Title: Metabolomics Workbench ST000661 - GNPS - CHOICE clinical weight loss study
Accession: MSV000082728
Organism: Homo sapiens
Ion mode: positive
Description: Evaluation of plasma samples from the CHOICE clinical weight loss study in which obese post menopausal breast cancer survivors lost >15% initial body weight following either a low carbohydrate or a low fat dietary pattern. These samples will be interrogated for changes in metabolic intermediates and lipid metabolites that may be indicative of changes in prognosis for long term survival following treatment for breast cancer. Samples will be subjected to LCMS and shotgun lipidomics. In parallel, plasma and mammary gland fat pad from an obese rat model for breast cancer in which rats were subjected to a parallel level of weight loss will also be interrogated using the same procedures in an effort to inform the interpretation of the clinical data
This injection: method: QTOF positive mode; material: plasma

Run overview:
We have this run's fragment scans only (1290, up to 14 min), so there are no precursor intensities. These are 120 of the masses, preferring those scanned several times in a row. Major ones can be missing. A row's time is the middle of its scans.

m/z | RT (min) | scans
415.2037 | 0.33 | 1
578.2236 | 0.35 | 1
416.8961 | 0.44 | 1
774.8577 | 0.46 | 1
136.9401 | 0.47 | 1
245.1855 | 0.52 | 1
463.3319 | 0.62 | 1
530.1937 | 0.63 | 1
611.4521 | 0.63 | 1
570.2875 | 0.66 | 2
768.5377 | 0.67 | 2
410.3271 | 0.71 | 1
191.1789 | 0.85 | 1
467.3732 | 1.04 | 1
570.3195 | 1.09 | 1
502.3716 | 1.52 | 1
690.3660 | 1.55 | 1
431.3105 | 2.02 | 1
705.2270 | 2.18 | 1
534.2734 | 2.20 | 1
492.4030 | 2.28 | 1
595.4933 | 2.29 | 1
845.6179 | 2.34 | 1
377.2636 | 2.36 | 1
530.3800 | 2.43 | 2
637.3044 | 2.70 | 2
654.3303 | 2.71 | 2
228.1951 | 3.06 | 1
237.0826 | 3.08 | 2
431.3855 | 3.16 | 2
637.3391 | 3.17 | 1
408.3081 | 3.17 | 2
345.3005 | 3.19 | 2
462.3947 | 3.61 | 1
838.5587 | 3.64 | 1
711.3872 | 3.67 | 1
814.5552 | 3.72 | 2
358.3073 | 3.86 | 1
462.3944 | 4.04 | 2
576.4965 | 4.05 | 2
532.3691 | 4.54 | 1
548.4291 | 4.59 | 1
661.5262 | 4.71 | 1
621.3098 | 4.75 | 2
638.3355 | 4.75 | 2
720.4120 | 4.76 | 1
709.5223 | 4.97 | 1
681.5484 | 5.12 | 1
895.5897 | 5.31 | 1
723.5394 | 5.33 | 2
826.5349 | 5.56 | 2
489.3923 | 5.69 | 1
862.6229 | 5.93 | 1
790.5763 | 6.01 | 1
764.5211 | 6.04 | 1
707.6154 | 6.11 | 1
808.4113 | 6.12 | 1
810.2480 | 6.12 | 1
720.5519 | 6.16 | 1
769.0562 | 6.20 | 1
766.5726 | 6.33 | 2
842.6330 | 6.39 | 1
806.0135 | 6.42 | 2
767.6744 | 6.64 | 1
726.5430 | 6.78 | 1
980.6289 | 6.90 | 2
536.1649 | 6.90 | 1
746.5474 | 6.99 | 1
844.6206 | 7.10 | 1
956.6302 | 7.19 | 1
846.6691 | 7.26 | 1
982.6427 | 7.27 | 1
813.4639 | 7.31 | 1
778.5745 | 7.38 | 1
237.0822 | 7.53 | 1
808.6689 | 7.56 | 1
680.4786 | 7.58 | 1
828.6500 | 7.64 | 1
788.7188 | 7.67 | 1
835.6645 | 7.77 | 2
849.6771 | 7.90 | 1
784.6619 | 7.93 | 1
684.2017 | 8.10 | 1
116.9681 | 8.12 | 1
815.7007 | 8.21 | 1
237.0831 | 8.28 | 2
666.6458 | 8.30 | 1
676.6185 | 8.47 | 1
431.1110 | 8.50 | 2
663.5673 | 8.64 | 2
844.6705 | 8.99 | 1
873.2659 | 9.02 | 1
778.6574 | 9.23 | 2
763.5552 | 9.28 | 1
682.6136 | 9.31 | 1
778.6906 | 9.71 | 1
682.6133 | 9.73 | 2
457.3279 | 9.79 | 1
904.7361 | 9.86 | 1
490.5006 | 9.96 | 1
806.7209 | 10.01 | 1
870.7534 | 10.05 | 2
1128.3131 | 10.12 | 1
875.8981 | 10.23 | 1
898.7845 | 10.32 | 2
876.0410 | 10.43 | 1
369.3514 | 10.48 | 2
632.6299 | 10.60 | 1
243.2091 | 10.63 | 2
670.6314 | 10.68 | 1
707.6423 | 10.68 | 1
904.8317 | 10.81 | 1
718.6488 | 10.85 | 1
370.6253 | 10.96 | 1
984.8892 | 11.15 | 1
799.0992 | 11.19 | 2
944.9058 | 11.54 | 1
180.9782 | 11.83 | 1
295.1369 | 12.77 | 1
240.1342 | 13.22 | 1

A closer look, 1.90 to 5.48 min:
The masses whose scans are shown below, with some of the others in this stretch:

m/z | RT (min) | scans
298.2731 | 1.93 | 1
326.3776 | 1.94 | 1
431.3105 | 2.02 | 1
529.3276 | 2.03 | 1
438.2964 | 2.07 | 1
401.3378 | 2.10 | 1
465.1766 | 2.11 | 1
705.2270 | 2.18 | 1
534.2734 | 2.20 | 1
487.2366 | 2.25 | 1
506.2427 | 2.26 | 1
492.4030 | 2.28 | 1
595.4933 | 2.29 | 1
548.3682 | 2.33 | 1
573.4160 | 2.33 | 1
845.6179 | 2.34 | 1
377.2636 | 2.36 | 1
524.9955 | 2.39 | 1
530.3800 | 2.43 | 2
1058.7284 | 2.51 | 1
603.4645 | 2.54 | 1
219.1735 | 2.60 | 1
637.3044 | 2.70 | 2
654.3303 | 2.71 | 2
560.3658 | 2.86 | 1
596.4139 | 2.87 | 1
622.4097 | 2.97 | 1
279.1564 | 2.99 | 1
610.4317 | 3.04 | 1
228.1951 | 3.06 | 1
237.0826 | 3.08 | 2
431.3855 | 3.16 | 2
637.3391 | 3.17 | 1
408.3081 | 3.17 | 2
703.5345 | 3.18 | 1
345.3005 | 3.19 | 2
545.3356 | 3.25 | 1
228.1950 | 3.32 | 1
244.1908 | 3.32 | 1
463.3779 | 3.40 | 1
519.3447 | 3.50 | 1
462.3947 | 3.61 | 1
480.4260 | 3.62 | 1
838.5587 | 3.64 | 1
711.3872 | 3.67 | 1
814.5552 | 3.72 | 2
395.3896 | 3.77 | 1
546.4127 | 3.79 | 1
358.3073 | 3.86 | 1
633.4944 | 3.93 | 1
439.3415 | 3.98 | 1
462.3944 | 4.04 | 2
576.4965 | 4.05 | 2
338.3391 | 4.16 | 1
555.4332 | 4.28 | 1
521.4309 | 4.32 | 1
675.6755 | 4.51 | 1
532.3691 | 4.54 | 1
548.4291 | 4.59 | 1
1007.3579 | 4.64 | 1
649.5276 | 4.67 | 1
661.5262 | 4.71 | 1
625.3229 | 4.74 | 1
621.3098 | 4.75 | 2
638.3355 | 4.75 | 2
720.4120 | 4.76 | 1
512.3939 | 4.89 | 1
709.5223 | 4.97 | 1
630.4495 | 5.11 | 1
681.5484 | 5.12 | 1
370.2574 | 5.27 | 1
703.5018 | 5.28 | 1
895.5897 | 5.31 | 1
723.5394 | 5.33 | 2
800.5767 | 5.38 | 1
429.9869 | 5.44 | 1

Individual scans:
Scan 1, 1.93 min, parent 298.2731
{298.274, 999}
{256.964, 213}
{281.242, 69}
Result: Tentative composition C18H36NO2+. A better scan would help confirm this.

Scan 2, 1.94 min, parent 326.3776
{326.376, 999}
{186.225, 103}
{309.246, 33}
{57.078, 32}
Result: Tentatively Didecyl-dimethylammonium, CCCCCCCCCC[N+](C)(C)CCCCCCCCCC or a related isomer (C22H48N, [M]+).

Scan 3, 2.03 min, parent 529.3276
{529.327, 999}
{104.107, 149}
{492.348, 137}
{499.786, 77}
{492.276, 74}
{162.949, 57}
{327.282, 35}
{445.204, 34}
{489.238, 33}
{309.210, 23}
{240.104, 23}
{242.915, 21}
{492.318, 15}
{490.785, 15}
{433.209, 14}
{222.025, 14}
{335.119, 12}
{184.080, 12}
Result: Tentative composition C26H51NaO7P+. Another ion of the same compound would help confirm this.

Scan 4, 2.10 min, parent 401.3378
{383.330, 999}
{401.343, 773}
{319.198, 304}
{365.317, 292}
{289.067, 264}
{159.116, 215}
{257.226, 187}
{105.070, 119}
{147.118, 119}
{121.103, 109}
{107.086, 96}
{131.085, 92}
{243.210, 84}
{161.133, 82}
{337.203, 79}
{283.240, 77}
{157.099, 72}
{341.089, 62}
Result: Precursor loses 2 H2O to 365.317. By mass alone: 161.133 C12H17+, 159.116 C12H15+, 107.086 C8H11+, 105.070 C8H9+. Formula: undetermined. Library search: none.

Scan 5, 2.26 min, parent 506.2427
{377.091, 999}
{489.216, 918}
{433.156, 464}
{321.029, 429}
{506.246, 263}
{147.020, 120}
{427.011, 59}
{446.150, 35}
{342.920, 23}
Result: C23H42NO7P2+; most likely C23H38O7P2 as [M+NH4]+. No structure assigned.
Peak assignments: 147.020 C5H8O3P+ | 321.029 C11H15O7P2+ | 377.091 C15H23O7P2+ | 433.156 C19H31O7P2+ (loss of C4H11N) | 489.216 C23H39O7P2+ (loss of NH3) | 506.246 C23H42NO7P2+ precursor
Candidates for C23H38O7P2 [M+NH4]+, with the chance of each: CC(C)(C)c1cc(C(C)(C)C)c(OP2OCC3(CO2)COP(=O)(O)OC3)c(C(C)(C)C)c1 (in silico) (0.18) | something else (0.82)

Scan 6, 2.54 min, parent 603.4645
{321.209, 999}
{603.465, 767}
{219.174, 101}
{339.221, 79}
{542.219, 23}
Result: Formula candidates: C34H67O6S+, score 0.16. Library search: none.

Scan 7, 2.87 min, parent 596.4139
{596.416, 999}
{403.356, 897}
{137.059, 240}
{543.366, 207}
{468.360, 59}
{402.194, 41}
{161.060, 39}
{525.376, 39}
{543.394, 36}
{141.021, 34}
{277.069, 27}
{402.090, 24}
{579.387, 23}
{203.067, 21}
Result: C33H58NO8+; most likely C33H54O8 as [M+NH4]+. No structure assigned.
Peak assignments: 137.059 C8H9O2+ | 161.060 C10H9O2+ | 403.356 C27H47O2+ | 525.376 C30H53O7+ (loss of C3H5NO) | 543.366 C33H51O6+ (loss of 2 H2O + NH3) | 596.416 C33H58NO8+ precursor

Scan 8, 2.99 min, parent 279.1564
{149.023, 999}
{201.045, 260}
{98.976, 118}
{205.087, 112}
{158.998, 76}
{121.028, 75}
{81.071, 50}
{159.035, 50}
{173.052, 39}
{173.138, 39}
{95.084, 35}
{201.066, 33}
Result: Reads as calcium adduct ion (CaC10H27N2O4+).

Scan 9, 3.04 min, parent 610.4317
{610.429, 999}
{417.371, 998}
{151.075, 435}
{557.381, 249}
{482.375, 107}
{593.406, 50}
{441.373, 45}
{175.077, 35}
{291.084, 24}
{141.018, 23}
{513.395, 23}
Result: C34H60NO8+; most likely C34H56O8 as [M+NH4]+. No structure assigned.
Peak assignments: 151.075 C9H11O2+ | 417.371 C28H49O2+ | 441.373 C30H49O2+ | 482.375 C32H50O3+• | 557.381 C34H53O6+ (loss of 2 H2O + NH3) | 593.406 C34H57O8+ (loss of NH3) | 610.429 C34H60NO8+ precursor
Candidates for C34H56O8 [M+NH4]+, with the chance of each: Cc1c(OC2OC(C(=O)O)C(O)C(O)C2O)cc2c(c1C)OC(C)(CCCC(C)CCCC(C)CCCC(C)C)CC2 (in silico) (0.19) | something else (0.81)

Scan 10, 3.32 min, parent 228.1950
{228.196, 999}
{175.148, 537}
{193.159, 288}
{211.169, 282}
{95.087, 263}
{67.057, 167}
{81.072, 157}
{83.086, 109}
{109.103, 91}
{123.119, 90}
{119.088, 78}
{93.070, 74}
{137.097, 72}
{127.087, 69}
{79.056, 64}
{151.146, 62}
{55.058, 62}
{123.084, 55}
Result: The ion is C13H26NO2+.
Peak assignments: 83.086 C6H11+ | 93.070 C7H9+ | 175.148 C13H19+ (loss of 2 H2O + NH3) | 193.159 C13H21O+ (loss of H2O + NH3) | 211.169 C13H23O2+ (loss of NH3) | 228.196 C13H26NO2+ precursor

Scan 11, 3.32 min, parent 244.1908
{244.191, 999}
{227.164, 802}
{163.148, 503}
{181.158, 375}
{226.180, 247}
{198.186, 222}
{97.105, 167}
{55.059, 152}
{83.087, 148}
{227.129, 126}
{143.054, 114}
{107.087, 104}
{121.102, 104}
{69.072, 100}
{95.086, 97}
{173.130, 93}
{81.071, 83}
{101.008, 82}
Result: The ion is C13H26NO3+.
Peak assignments: 95.086 C7H11+ | 121.102 C9H13+ | 163.148 C12H19+ | 181.158 C12H21O+ (loss of CH5NO2) | 198.186 C12H24NO+ (loss of CH2O2) | 226.180 C13H24NO2+ (loss of H2O) | 227.164 C13H23O3+ (loss of NH3) | 244.191 C13H26NO3+ precursor
Candidates for C13H25NO3 [M+H]+, with the chance of each: 13-amino-13-oxotridecanoic acid, NC(=O)CCCCCCCCCCCC(=O)O (in silico) (0.11) | something else (0.89)

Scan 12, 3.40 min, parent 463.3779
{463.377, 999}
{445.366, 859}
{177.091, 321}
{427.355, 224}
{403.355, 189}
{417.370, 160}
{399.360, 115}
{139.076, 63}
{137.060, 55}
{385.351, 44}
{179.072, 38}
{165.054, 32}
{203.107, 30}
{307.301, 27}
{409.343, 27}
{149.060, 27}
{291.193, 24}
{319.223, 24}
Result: C29H51O4+; most likely C29H50O4 as [M+H]+. No structure assigned.
Peak assignments: 137.060 C8H9O2+ | 139.076 C8H11O2+ | 177.091 C11H13O2+ | 399.360 C28H47O+ (loss of CH2O2 + H2O) | 403.355 C27H47O2+ (loss of C2H4O2) | 427.355 C29H47O2+ (loss of 2 H2O) | 445.366 C29H49O3+ (loss of H2O) | 463.377 C29H51O4+ precursor
Candidates for C29H50O4 [M+H]+, with the chance of each: CC1=C(C)C(=O)C2(CCC(C)(O)CCCC(C)CCCC(C)CCCC(C)C)OC2(C)C1=O (0.12) | Alpha-Tocospiro A, CC(=O)C1(O)C(C)=C(C)C(=O)C12CCC(C)(CCCC(C)CCCC(C)CCCC(C)C)O2 (0.11) | CC1=C(CCC(C)(O)CCCC(C)CCCC(C)CCCC(C)C)C(=O)C2(C)OC2(C)C1=O (0.11) | CC(=O)C12OC(C)(CCCC(C)CCCC(C)CCCC(C)C)CCC1(O)C(=O)C(C)=C2C (0.05) | CC1=C2CCC(C)(CCCC(C)CCCC(C)CCCC(C)C)OC23OC3(C)C(C)(O)C1=O (0.03) | something else (0.58)

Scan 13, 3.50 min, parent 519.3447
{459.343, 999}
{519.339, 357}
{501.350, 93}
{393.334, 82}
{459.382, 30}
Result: Tentative composition C32H48NaO4+.

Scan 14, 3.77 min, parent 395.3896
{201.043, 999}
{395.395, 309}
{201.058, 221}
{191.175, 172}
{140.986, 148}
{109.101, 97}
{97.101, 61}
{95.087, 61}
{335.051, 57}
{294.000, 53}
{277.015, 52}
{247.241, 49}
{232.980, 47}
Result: By mass alone: 109.101 C8H13+, 97.101 C7H13+. Formula: undetermined. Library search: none.

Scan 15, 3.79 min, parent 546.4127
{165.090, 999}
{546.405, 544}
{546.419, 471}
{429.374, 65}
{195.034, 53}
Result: Tentative composition C31H57NNaO5+. Another ion of the same compound would help confirm this.
Peak assignments: 165.090 C10H13O2+ | 429.374 C29H49O2+ | 546.419 C31H57NNaO5+ precursor

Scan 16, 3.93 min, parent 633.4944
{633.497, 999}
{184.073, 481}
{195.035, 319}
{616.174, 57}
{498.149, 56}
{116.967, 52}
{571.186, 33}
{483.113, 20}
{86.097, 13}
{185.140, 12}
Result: Lipid: SM 29:1;O2 (C34H69N2O6P, [M+H]+).
Peak assignments: 184.073 C5H15NO4P+ | 633.497 C34H70N2O6P+ precursor

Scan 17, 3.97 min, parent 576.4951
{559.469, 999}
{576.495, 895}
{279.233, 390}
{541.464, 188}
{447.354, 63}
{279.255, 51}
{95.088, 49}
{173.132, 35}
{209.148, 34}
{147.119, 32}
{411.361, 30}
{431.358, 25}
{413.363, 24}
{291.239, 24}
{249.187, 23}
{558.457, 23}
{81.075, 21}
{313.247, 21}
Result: C36H66NO4+; most likely C36H62O4 as [M+NH4]+. No structure assigned.
Peak assignments: 279.233 C18H31O2+ | 541.464 C36H61O3+ (loss of H2O + NH3) | 559.469 C36H63O4+ (loss of NH3) | 576.495 C36H66NO4+ precursor

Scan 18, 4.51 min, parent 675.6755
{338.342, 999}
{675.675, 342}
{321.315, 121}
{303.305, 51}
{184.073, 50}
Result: The ion is C44H87N2O2+.
Peak assignments: 303.305 C22H39+ | 321.315 C22H41O+ | 338.342 C22H44NO+ | 675.675 C44H87N2O2+ precursor

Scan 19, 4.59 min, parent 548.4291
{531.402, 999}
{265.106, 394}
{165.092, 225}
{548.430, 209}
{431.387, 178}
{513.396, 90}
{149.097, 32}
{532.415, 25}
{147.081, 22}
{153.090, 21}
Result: [M+NH4]+ of C33H54O5: vitamin e succinate, Cc1c(C)c2c(c(C)c1OC(=O)CCC(=O)O)CCC(C)(CCCC(C)CCCC(C)CCCC(C)C)O2, or an isomer much like it. Likely class: Prenol lipids.
Peak assignments: 165.092 C10H13O2+ | 265.106 C14H17O5+ | 431.387 C29H51O2+ | 513.396 C33H53O4+ (loss of H2O + NH3) | 531.402 C33H55O5+ (loss of NH3) | 548.430 C33H58NO5+ precursor

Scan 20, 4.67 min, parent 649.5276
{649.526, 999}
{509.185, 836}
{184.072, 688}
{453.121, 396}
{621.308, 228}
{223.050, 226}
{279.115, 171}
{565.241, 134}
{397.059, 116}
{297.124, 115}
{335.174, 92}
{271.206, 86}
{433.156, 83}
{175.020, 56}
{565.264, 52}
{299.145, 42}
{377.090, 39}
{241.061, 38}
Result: Fragments are those of a sphingomyelin. Mass fits SM 30:0;O2, C35H73N2O6P, as [M+H]+.
Peak assignments: 184.072 C5H15NO4P+ | 271.206 C19H27O+ | 279.115 C15H20O3P+ | 649.526 C35H74N2O6P+ precursor

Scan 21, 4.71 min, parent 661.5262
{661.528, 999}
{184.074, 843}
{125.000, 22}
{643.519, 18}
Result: C36H74N2O6P+; most likely C36H73N2O6P as [M+H]+. No structure assigned.
Peak assignments: 184.074 C5H15NO4P+ | 661.528 C36H74N2O6P+ precursor

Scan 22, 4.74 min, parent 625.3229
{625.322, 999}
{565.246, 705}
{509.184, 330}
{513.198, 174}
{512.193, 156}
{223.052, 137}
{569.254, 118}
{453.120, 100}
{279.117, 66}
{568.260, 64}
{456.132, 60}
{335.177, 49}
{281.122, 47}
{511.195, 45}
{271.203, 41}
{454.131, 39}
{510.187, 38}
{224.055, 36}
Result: Formula: undetermined. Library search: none.

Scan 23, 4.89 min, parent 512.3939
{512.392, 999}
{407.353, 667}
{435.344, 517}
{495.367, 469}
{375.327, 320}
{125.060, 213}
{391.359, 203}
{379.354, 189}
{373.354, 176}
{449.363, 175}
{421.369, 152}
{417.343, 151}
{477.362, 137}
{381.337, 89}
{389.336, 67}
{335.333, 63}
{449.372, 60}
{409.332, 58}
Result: The ion is C29H54NO6+.
Peak assignments: 125.060 C7H9O2+ | 375.327 C25H43O2+ | 381.337 C24H45O3+ | 391.359 C26H47O2+ | 407.353 C26H47O3+ | 409.332 C25H45O4+ | 421.369 C27H49O3+ (loss of C2H5NO3) | 449.363 C28H49O4+ (loss of CH5NO2) | 495.367 C29H51O6+ (loss of NH3) | 512.392 C29H54NO6+ precursor

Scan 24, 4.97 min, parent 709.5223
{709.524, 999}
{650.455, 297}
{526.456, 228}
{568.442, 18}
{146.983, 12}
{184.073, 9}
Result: Lipid SM 33:2;O2 (C38H75N2O6P, [M+Na]+); chains and positions are not fixed.
Peak assignments: 146.983 C2H5NaO4P+ | 650.455 C35H66NNaO6P+ (loss of C3H9N) | 709.524 C38H75N2NaO6P+ precursor

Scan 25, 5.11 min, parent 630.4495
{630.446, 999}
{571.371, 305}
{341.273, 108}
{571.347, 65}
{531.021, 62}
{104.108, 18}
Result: Tentatively the lipid LPC 24:0 (C32H66NO7P, [M+Na]+). A better scan would help confirm this.
Peak assignments: 104.108 C5H14NO+ | 341.273 C23H35NO+• | 571.371 C29H57NaO7P+ (loss of C3H9N) | 630.446 C32H66NNaO7P+ precursor

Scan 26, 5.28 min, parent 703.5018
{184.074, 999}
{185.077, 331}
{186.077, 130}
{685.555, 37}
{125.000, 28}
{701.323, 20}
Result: Formula candidates: C37H72N2O8P+, score 0.21. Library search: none.

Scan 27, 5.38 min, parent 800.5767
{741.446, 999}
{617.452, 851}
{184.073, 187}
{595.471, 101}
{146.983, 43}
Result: Tentative composition C44H83NO9P+. A better scan would help confirm this.
Peak assignments: 146.983 C4H4O4P+ | 184.073 C5H15NO4P+ | 595.471 C32H68O7P+ | 617.452 C34H66O7P+

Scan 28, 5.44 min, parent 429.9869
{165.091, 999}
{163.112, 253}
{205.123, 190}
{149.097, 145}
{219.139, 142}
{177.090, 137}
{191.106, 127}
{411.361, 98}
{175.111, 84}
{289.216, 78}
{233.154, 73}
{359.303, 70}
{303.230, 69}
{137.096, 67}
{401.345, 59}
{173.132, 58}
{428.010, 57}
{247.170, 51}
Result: By mass alone: 173.132 C13H17+, 163.112 C11H15O+, 149.097 C10H13O+, 137.096 C9H13O+. Formula: undetermined. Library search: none.

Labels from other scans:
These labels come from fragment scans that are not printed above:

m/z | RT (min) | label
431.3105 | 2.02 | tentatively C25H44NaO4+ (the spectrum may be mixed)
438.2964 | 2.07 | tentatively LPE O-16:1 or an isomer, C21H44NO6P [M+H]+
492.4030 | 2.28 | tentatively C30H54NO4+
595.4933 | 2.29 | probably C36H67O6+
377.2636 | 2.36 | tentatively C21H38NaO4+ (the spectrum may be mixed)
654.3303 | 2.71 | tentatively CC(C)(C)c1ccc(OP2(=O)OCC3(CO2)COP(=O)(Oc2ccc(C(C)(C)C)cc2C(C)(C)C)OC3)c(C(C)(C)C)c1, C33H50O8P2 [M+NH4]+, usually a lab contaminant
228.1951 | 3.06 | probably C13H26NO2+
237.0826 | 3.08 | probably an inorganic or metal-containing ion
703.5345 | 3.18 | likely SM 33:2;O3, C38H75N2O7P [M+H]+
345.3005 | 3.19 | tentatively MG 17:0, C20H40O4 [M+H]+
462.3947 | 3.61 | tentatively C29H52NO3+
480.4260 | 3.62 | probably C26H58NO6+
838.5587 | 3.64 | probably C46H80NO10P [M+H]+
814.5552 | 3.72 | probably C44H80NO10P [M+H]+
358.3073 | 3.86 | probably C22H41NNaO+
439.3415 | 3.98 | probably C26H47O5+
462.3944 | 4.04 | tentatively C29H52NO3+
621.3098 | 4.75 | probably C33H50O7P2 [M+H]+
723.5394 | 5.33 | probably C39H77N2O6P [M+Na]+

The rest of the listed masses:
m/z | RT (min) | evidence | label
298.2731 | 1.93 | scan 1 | tentatively C18H36NO2+
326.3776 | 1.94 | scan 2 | tentatively Didecyl-dimethylammonium or an isomer, C22H48N [M]+, usually a lab contaminant
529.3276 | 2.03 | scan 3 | tentatively C26H51NaO7P+
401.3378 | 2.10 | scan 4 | no label
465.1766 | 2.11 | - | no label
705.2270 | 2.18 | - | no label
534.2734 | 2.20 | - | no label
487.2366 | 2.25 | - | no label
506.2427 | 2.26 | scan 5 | probably C23H38O7P2 [M+NH4]+
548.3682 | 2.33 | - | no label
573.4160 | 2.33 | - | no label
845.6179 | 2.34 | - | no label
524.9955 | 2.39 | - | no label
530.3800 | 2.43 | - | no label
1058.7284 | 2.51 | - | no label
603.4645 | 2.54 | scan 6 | no label
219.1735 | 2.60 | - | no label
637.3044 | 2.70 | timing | probably [M+H]+ of the molecule that gives 654.3303 (C33H50O8P2), usually a lab contaminant
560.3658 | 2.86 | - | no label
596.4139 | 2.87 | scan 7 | probably C33H54O8 [M+NH4]+
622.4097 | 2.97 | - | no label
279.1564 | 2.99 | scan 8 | probably a calcium adduct ion
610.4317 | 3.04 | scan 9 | probably C34H56O8 [M+NH4]+
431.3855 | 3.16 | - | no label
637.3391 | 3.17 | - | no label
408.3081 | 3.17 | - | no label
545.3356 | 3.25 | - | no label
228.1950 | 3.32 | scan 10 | C13H26NO2+
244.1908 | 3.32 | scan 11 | C13H26NO3+
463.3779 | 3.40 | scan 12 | probably C29H50O4 [M+H]+
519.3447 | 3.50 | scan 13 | tentatively C32H48NaO4+
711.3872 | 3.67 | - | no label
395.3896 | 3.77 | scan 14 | no label
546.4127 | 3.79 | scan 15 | tentatively C31H57NNaO5+
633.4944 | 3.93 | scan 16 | SM 29:1;O2, C34H69N2O6P [M+H]+
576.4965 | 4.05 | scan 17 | probably C36H62O4 [M+NH4]+
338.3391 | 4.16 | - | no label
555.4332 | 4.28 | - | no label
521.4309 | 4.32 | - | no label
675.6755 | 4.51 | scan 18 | C44H87N2O2+
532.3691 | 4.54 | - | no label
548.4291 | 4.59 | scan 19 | vitamin e succinate or an isomer, C33H54O5 [M+NH4]+
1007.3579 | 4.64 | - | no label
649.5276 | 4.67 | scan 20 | SM 30:0;O2, C35H73N2O6P [M+H]+
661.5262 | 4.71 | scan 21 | probably C36H73N2O6P [M+H]+
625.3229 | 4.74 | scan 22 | no label
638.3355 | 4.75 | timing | probably [M+NH4]+ of the molecule that gives 621.3098 (C33H50O7P2)
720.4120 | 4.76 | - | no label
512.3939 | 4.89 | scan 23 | C29H54NO6+
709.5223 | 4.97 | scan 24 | SM 33:2;O2, C38H75N2O6P [M+Na]+
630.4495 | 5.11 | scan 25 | tentatively LPC 24:0, C32H66NO7P [M+Na]+
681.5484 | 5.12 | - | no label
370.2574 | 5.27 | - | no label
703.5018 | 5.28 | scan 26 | no label
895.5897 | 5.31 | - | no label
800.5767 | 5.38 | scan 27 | tentatively C44H83NO9P+
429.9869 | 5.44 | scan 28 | no label

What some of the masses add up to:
- At 2.71 min, 2 masses probably come from one molecule, tentatively CC(C)(C)c1ccc(OP2(=O)OCC3(CO2)COP(=O)(Oc2ccc(C(C)(C)C)cc2C(C)(C)C)OC3)c(C(C)(C)C)c1 (C33H50O8P2), usually a lab contaminant: 654.3303 [M+NH4]+ and 637.3044 [M+H]+.
- At 4.75 min, 2 masses probably come from one molecule, C33H50O7P2: 621.3098 [M+H]+ and 638.3355 [M+NH4]+.